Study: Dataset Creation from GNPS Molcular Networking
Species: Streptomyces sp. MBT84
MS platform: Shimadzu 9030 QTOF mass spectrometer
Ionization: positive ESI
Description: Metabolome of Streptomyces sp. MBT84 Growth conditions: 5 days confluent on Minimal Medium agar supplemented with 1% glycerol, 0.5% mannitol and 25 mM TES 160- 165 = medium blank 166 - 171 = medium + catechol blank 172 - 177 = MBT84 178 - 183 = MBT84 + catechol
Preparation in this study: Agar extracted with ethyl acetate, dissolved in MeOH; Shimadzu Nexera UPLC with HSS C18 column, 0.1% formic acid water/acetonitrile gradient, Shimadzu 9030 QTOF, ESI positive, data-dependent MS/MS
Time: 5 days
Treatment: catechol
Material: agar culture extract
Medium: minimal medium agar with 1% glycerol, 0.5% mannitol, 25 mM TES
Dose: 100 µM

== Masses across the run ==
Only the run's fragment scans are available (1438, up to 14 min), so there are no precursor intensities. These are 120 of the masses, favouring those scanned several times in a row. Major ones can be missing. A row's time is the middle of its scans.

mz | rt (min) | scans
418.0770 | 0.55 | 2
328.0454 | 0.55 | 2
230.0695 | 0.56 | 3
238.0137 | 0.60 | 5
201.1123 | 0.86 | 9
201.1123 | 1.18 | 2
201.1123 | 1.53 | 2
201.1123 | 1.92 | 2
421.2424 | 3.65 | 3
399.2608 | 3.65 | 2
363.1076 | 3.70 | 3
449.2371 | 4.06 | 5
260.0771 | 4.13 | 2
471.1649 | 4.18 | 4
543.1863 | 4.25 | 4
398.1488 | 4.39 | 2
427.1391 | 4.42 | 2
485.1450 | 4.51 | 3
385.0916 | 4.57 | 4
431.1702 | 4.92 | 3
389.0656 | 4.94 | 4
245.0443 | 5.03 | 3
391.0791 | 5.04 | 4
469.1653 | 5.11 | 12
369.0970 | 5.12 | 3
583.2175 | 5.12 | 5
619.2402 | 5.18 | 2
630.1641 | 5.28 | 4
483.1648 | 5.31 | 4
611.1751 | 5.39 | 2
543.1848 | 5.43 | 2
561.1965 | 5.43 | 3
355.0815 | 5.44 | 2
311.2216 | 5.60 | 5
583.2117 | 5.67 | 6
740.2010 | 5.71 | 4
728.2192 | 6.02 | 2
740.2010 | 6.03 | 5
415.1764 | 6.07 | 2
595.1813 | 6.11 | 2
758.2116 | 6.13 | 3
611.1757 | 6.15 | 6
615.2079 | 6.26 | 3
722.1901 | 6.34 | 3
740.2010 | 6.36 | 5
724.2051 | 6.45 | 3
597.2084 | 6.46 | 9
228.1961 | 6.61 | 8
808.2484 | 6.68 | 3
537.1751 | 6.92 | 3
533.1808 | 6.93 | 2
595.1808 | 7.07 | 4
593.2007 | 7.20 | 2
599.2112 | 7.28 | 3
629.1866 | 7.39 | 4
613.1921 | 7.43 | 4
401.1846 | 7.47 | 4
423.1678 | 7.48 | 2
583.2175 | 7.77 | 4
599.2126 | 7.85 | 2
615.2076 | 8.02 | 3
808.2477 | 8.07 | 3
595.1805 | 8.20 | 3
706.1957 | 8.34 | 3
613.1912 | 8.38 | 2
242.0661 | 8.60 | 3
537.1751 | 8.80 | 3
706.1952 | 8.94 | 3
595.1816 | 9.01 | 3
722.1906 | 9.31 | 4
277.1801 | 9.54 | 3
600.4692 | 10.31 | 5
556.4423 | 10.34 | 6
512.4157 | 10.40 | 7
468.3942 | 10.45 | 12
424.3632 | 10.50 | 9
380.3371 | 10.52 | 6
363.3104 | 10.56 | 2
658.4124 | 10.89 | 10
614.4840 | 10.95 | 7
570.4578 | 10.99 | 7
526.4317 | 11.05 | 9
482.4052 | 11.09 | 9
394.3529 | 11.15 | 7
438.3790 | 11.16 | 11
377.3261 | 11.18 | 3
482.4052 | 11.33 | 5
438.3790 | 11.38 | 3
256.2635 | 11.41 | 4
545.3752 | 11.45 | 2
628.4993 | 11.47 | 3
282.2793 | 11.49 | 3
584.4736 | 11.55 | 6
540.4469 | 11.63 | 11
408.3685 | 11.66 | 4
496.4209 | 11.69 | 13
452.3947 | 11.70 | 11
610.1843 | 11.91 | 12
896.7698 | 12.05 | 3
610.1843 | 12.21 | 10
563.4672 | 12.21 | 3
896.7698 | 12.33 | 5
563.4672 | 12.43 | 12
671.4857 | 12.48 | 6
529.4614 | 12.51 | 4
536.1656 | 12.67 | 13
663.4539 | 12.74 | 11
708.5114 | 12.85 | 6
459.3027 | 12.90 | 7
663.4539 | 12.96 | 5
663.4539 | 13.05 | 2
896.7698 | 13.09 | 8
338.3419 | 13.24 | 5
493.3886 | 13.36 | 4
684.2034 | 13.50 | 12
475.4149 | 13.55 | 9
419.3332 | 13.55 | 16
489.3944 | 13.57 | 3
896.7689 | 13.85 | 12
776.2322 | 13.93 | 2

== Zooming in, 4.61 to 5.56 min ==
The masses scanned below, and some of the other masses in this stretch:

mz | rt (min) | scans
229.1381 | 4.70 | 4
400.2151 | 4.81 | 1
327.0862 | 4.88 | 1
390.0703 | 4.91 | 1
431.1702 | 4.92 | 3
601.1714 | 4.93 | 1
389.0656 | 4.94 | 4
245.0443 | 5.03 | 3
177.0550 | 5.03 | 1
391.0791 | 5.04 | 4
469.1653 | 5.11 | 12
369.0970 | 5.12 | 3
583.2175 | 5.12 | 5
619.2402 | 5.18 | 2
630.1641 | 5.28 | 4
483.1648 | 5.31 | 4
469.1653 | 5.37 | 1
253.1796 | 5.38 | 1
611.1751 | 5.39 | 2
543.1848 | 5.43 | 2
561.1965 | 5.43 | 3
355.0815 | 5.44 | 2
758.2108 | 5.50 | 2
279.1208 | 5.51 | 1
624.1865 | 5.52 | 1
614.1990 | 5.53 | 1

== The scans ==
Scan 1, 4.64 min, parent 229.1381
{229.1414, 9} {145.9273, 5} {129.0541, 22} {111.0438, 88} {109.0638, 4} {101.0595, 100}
No confident formula. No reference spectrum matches.

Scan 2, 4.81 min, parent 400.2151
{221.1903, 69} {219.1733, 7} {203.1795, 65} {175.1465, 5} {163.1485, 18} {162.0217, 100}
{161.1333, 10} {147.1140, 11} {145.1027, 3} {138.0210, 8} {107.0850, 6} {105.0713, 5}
Small ions: 163.1485 C12H19+, 107.0850 C8H11+. No confident formula. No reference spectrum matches.

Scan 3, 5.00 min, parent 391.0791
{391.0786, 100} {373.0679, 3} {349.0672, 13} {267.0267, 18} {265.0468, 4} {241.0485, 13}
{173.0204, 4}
Putatively 2-({2-[(2,4-dihydroxy-6-methylphenyl)carbonyl]-3-hydroxyphenyl}methyl)-6-hydroxy-4H-pyran-4-one (C20H16O7, [M+Na]+): Cc1cc(O)cc(O)c1C(=O)c1c(O)cccc1Cc1cc(O)cc(=O)o1. Class: Benzene and substituted derivatives.
Peak assignments: 173.0204 C8H6NaO3+; 241.0485 C14H9O4+; 267.0267 C13H8NaO5+; 349.0672 C18H14NaO6+ loss of C2H2O; 373.0679 C20H14NaO6+ loss of H2O; 391.0786 precursor

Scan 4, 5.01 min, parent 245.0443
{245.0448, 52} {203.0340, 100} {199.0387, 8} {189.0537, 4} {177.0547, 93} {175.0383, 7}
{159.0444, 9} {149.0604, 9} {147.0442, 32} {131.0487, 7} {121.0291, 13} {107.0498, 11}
Ion C13H9O5+, likely [M+H]+ of C13H8O5; structure open. (p = 0.97).
Peak assignments: 121.0291 C7H5O2+; 131.0487 C9H7O+; 147.0442 C9H7O2+ loss of C4H2O3; 159.0444 C10H7O2+ loss of C3H2O3; 175.0383 C10H7O3+ loss of C3H2O2; 199.0387 C12H7O3+ loss of CH2O2; 203.0340 C11H7O4+ loss of C2H2O; 245.0448 precursor

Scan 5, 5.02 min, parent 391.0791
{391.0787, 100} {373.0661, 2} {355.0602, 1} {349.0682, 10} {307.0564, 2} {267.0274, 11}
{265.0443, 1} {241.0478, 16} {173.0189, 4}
Level 2: 2-({2-[(2,4-dihydroxy-6-methylphenyl)carbonyl]-3-hydroxyphenyl}methyl)-6-hydroxy-4H-pyran-4-one | C20H16O7 | [M+Na]+ | Oc1cc(C)c(C(=O)c2c(O)cccc2Cc2cc(O)cc(=O)o2)c(O)c1 Stereochemistry is not determined.
Peak assignments: 241.0478 C12H10NaO4+; 349.0682 C18H14NaO6+ loss of C2H2O; 391.0787 precursor

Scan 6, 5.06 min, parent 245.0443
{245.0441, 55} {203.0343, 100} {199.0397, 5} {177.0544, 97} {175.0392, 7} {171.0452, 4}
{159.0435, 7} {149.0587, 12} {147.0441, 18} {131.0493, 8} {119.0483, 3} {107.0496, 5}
Ion C13H9O5+, likely [M+H]+ of C13H8O5; structure open. (p = 0.97).
Peak assignments: 131.0493 C9H7O+; 147.0441 C9H7O2+ loss of C4H2O3; 159.0435 C10H7O2+ loss of C3H2O3; 175.0392 C10H7O3+ loss of C3H2O2; 199.0397 C12H7O3+ loss of CH2O2; 203.0343 C11H7O4+ loss of C2H2O; 245.0441 precursor

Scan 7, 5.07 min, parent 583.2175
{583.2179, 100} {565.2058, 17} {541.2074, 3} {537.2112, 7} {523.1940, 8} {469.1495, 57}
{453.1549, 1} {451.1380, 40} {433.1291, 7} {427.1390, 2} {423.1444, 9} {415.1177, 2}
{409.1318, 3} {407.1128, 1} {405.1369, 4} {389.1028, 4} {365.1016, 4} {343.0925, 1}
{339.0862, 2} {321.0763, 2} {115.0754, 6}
Ion C31H35O11+, likely [M+H]+ of C31H34O11; structure open. (p = 0.93).
Peak assignments: 115.0754 C6H11O2+; 339.0862 C19H15O6+; 365.1016 C21H17O6+; 389.1028 C23H17O6+; 423.1444 C24H23O7+; 427.1390 C23H23O8+; 433.1291 C25H21O7+; 451.1380 C25H23O8+; 469.1495 C25H25O9+; 523.1940 C29H31O9+ loss of C2H4O2; 537.2112 C30H33O9+ loss of CH2O2; 541.2074 C29H33O10+ loss of C2H2O; 565.2058 C31H33O10+ loss of H2O; 583.2179 precursor

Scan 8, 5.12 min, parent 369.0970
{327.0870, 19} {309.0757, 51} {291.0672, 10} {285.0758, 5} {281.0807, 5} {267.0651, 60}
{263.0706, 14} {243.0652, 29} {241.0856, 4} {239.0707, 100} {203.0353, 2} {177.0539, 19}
Elutes with scan 3, and the two masses fit one molecule, C20H16O7, as [M+Na]+ there and [M+H]+ here. The ion is then C20H17O7+.
Peak assignments: 177.0539 C10H9O3+; 239.0707 C15H11O3+; 241.0856 C15H13O3+; 243.0652 C14H11O4+; 263.0706 C17H11O3+; 267.0651 C16H11O4+; 281.0807 C17H13O4+ loss of C3H4O3; 285.0758 C16H13O5+ loss of C4H4O2; 309.0757 C18H13O5+ loss of C2H4O2; 327.0870 C18H15O6+ loss of C2H2O

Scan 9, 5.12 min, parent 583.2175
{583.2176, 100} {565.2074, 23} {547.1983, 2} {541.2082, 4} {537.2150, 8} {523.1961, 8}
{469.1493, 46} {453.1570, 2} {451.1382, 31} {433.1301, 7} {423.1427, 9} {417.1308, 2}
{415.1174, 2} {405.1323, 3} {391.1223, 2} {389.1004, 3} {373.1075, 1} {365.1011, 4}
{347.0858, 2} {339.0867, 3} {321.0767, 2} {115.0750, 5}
Ion C31H35O11+, likely [M+H]+ of C31H34O11; structure open. (p = 0.93).
Peak assignments: 115.0750 C6H11O2+; 339.0867 C19H15O6+; 365.1011 C21H17O6+; 389.1004 C23H17O6+; 405.1323 C24H21O6+; 423.1427 C24H23O7+; 451.1382 C25H23O8+; 469.1493 C25H25O9+; 523.1961 C29H31O9+ loss of C2H4O2; 541.2082 C29H33O10+ loss of C2H2O; 565.2074 C31H33O10+ loss of H2O; 583.2176 precursor

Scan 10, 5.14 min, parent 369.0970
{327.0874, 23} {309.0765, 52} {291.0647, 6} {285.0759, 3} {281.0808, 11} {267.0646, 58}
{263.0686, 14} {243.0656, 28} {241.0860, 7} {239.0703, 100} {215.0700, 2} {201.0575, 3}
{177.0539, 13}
Comes out with scan 3, and together they fit one molecule, C20H16O7, as [M+Na]+ there and [M+H]+ here. The ion is then C20H17O7+.
Peak assignments: 177.0539 C10H9O3+; 239.0703 C15H11O3+; 241.0860 C15H13O3+; 243.0656 C14H11O4+; 267.0646 C16H11O4+; 281.0808 C17H13O4+ loss of C3H4O3; 291.0647 C18H11O4+ loss of C2H6O3; 309.0765 C18H13O5+ loss of C2H4O2; 327.0874 C18H15O6+ loss of C2H2O
Candidates for C20H16O7 [M+H]+, with the chance of each: CC(=O)c1c(O)cc(O)cc1-c1c(O)cccc1Cc1cc(O)cc(=O)o1, p=0.48; CC(=O)OC1=CC2=C3c4ccc(OC(C)=O)cc4OCC3(O)CC2=CC1=O, p=0.03; CC(=O)c1c(O)cc(O)cc1-c1c(O)cccc1Cc1ccc(O)c(=O)o1, p=0.03; none of these, p=0.46

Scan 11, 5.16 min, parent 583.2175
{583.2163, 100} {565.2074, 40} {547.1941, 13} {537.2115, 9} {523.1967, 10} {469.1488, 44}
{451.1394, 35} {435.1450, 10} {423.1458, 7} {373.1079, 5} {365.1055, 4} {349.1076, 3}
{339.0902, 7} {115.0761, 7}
Ion C31H35O11+, likely [M+H]+ of C31H34O11; structure open. (p = 0.90).
Peak assignments: 115.0761 C6H11O2+; 349.1076 C21H17O5+; 373.1079 C23H17O5+; 435.1450 C25H23O7+; 451.1394 C25H23O8+; 469.1488 C25H25O9+; 523.1967 C29H31O9+ loss of C2H4O2; 537.2115 C30H33O9+ loss of CH2O2; 547.1941 C31H31O9+ loss of 2 H2O; 565.2074 C31H33O10+ loss of H2O; 583.2163 precursor

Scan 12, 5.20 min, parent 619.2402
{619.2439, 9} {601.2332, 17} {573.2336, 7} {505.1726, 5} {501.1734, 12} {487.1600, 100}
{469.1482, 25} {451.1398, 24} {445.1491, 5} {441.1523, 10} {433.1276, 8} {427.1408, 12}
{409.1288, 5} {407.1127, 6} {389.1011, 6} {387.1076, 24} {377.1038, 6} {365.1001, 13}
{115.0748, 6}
Tentative formulas, best first: C32H35N4O9+ 0.27. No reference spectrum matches.

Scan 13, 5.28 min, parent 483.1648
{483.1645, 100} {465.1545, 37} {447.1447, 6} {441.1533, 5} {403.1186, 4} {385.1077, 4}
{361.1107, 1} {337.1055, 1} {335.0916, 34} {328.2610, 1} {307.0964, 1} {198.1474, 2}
Ion formula probably C26H27O9+. (p = 0.69).
Peak assignments: 335.0916 C20H15O5+; 385.1077 C24H17O5+; 403.1186 C24H19O6+; 441.1533 C24H25O8+ loss of C2H2O; 447.1447 C26H23O7+ loss of 2 H2O; 465.1545 C26H25O8+ loss of H2O; 483.1645 precursor

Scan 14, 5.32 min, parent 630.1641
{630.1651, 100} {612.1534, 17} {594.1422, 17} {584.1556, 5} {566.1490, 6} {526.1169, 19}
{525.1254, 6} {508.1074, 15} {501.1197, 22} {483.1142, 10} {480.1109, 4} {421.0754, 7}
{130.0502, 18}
Ion C24H33NNaO17+; neutral C24H33NO17, RDBE 9; structure open.
Peak assignments: 130.0502 C5H8NO3+; 421.0754 C17H18NaO11+; 480.1109 C19H23NNaO12+; 483.1142 C21H23O13+; 501.1197 C19H26NaO14+; 525.1254 C23H25O14+; 566.1490 C23H29NNaO14+ loss of CH2O2 + H2O; 584.1556 C23H31NNaO15+ loss of CH2O2; 612.1534 C24H31NNaO16+ loss of H2O; 630.1651 precursor

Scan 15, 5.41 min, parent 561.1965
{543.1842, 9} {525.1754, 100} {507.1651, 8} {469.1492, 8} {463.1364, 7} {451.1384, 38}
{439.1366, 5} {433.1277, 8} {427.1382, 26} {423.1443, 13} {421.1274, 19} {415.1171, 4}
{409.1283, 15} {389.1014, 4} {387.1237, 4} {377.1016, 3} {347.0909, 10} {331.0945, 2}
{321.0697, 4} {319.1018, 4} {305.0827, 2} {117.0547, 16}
Ion C28H33O12+, likely [M+H]+ of C28H32O12; structure open. (p = 0.99).
Peak assignments: 117.0547 C5H9O3+; 409.1283 C23H21O7+; 423.1443 C24H23O7+; 427.1382 C23H23O8+; 433.1277 C25H21O7+; 439.1366 C24H23O8+; 451.1384 C25H23O8+; 463.1364 C26H23O8+; 469.1492 C25H25O9+ loss of C3H8O3; 507.1651 C28H27O9+ loss of 3 H2O; 525.1754 C28H29O10+ loss of 2 H2O; 543.1842 C28H31O11+ loss of H2O

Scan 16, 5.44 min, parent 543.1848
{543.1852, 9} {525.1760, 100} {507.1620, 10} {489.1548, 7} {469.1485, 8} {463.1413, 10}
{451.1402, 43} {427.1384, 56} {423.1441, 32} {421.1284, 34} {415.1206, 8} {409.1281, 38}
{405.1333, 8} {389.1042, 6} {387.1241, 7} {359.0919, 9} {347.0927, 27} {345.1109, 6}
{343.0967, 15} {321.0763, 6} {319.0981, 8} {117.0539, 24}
Comes out with scan 15, and the two masses fit one molecule, C28H32O12, as [M+H]+ there and [M+H-H2O]+ here. That would make the ion C28H31O11+.
Peak assignments: 117.0539 C5H9O3+; 321.0763 C19H13O5+; 345.1109 C22H17O4+; 405.1333 C24H21O6+; 409.1281 C23H21O7+; 421.1284 C24H21O7+; 423.1441 C24H23O7+; 427.1384 C23H23O8+; 451.1402 C25H23O8+ loss of C3H8O3; 469.1485 C25H25O9+ loss of C3H6O2; 489.1548 C28H25O8+ loss of 3 H2O; 525.1760 C28H29O10+ loss of H2O; 543.1852 precursor

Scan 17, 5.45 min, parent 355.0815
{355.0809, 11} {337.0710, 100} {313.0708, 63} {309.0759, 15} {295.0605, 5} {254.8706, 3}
Composition C19H15O7+; not identified further. (p = 1.00).
Peak assignments: 295.0605 C17H11O5+ loss of C2H4O2; 309.0759 C18H13O5+ loss of CH2O2; 313.0708 C17H13O6+ loss of C2H2O; 337.0710 C19H13O6+ loss of H2O; 355.0809 precursor

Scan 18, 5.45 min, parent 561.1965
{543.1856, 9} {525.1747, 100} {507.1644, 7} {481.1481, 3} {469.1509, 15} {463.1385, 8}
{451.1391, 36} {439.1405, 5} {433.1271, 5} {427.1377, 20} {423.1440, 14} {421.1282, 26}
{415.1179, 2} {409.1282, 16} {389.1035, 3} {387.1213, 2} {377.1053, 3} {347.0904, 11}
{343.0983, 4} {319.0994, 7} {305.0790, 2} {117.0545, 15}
Ion C28H33O12+, likely [M+H]+ of C28H32O12; structure open. (p = 0.99).
Peak assignments: 117.0545 C5H9O3+; 409.1282 C23H21O7+; 423.1440 C24H23O7+; 427.1377 C23H23O8+; 433.1271 C25H21O7+; 451.1391 C25H23O8+; 463.1385 C26H23O8+; 469.1509 C25H25O9+ loss of C3H8O3; 507.1644 C28H27O9+ loss of 3 H2O; 525.1747 C28H29O10+ loss of 2 H2O; 543.1856 C28H31O11+ loss of H2O

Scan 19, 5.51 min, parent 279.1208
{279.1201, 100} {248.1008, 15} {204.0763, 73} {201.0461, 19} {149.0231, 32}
Ion C13H20NaO5+, likely [M+Na]+ of C13H20O5; structure open. (p = 0.98).
Peak assignments: 149.0231 C8H5O3+; 204.0763 C10H13NaO3+•; 248.1008 C12H17NaO4+•; 279.1201 precursor
Candidates for C13H20O5 [M+Na]+, with the chance of each: 2-[4-(3-Hydroxypropyl)-2-methoxyphenoxy]-1,3-propanediol, COc1cc(CCCO)ccc1OC(CO)CO, p=0.29; none of these, p=0.71

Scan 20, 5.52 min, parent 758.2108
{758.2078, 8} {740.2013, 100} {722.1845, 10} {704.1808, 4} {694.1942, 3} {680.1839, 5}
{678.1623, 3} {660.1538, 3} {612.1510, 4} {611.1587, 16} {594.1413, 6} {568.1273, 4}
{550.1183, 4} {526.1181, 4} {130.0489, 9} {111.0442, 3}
Best formula C38H28FN9O8 as [M+H]+; not identified further.
Peak assignments: 130.0489 C5H8NO3+; 704.1808 C38H23FN9O5+ loss of 3 H2O; 722.1845 C38H26N8O8+•; 740.2013 C38H27FN9O7+ loss of H2O; 758.2078 precursor

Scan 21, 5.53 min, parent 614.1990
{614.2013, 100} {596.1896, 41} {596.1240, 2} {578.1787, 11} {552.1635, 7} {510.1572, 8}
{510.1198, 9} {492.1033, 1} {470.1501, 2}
C33H27F3N5O4+ fits the precursor's mass; [M+H]+ of C33H26F3N5O4. Structure not assigned.
Peak assignments: 510.1198 C30H17F3N2O3+•; 510.1572 C28H21FN5O4+; 552.1635 C31H21F3N5O2+ loss of C2H6O2; 578.1787 C33H23F3N5O2+ loss of 2 H2O; 596.1896 C33H25F3N5O3+ loss of H2O; 614.2013 precursor

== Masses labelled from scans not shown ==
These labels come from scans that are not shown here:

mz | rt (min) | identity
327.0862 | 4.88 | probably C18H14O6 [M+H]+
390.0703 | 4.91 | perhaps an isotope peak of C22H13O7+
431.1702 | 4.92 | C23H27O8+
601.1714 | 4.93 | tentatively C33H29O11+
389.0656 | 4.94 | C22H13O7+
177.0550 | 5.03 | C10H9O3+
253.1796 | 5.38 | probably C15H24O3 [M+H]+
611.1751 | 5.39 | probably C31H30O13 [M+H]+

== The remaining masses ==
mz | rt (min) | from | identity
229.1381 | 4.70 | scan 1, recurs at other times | unknown (perhaps background, or a peak's tail)
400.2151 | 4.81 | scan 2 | unknown
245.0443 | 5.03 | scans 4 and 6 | probably C13H8O5 [M+H]+
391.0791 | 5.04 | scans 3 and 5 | putatively 2-({2-[(2,4-dihydroxy-6-methylphenyl)carbonyl]-3-hydroxyphenyl}methyl)-6-hydroxy-4H-pyran-4-one, C20H16O7 [M+Na]+
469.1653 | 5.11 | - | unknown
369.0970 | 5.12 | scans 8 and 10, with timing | probably [M+H]+ of the molecule that gives 391.0791 (C20H16O7)
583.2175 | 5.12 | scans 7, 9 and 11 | probably C31H34O11 [M+H]+
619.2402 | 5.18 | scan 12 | unknown
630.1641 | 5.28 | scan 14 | C24H33NNaO17+
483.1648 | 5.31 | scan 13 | tentatively C26H27O9+
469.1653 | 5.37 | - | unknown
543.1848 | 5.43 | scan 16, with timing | probably [M+H-H2O]+ of the molecule that gives 561.1965 (C28H32O12)
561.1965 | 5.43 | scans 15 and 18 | probably C28H32O12 [M+H]+
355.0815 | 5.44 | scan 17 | C19H15O7+
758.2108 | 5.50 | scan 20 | probably C38H28FN9O8 [M+H]+
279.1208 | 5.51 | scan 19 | probably C13H20O5 [M+Na]+
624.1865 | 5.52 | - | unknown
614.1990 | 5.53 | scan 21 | probably C33H26F3N5O4 [M+H]+

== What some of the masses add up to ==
- At 5.04 min, 2 masses probably come from one molecule, putatively 2-({2-[(2,4-dihydroxy-6-methylphenyl)carbonyl]-3-hydroxyphenyl}methyl)-6-hydroxy-4H-pyran-4-one (C20H16O7): 391.0791 [M+Na]+ and 369.0970 [M+H]+.
- At 5.43 min, 2 masses probably come from one molecule, C28H32O12: 561.1965 [M+H]+ and 543.1848 [M+H-H2O]+.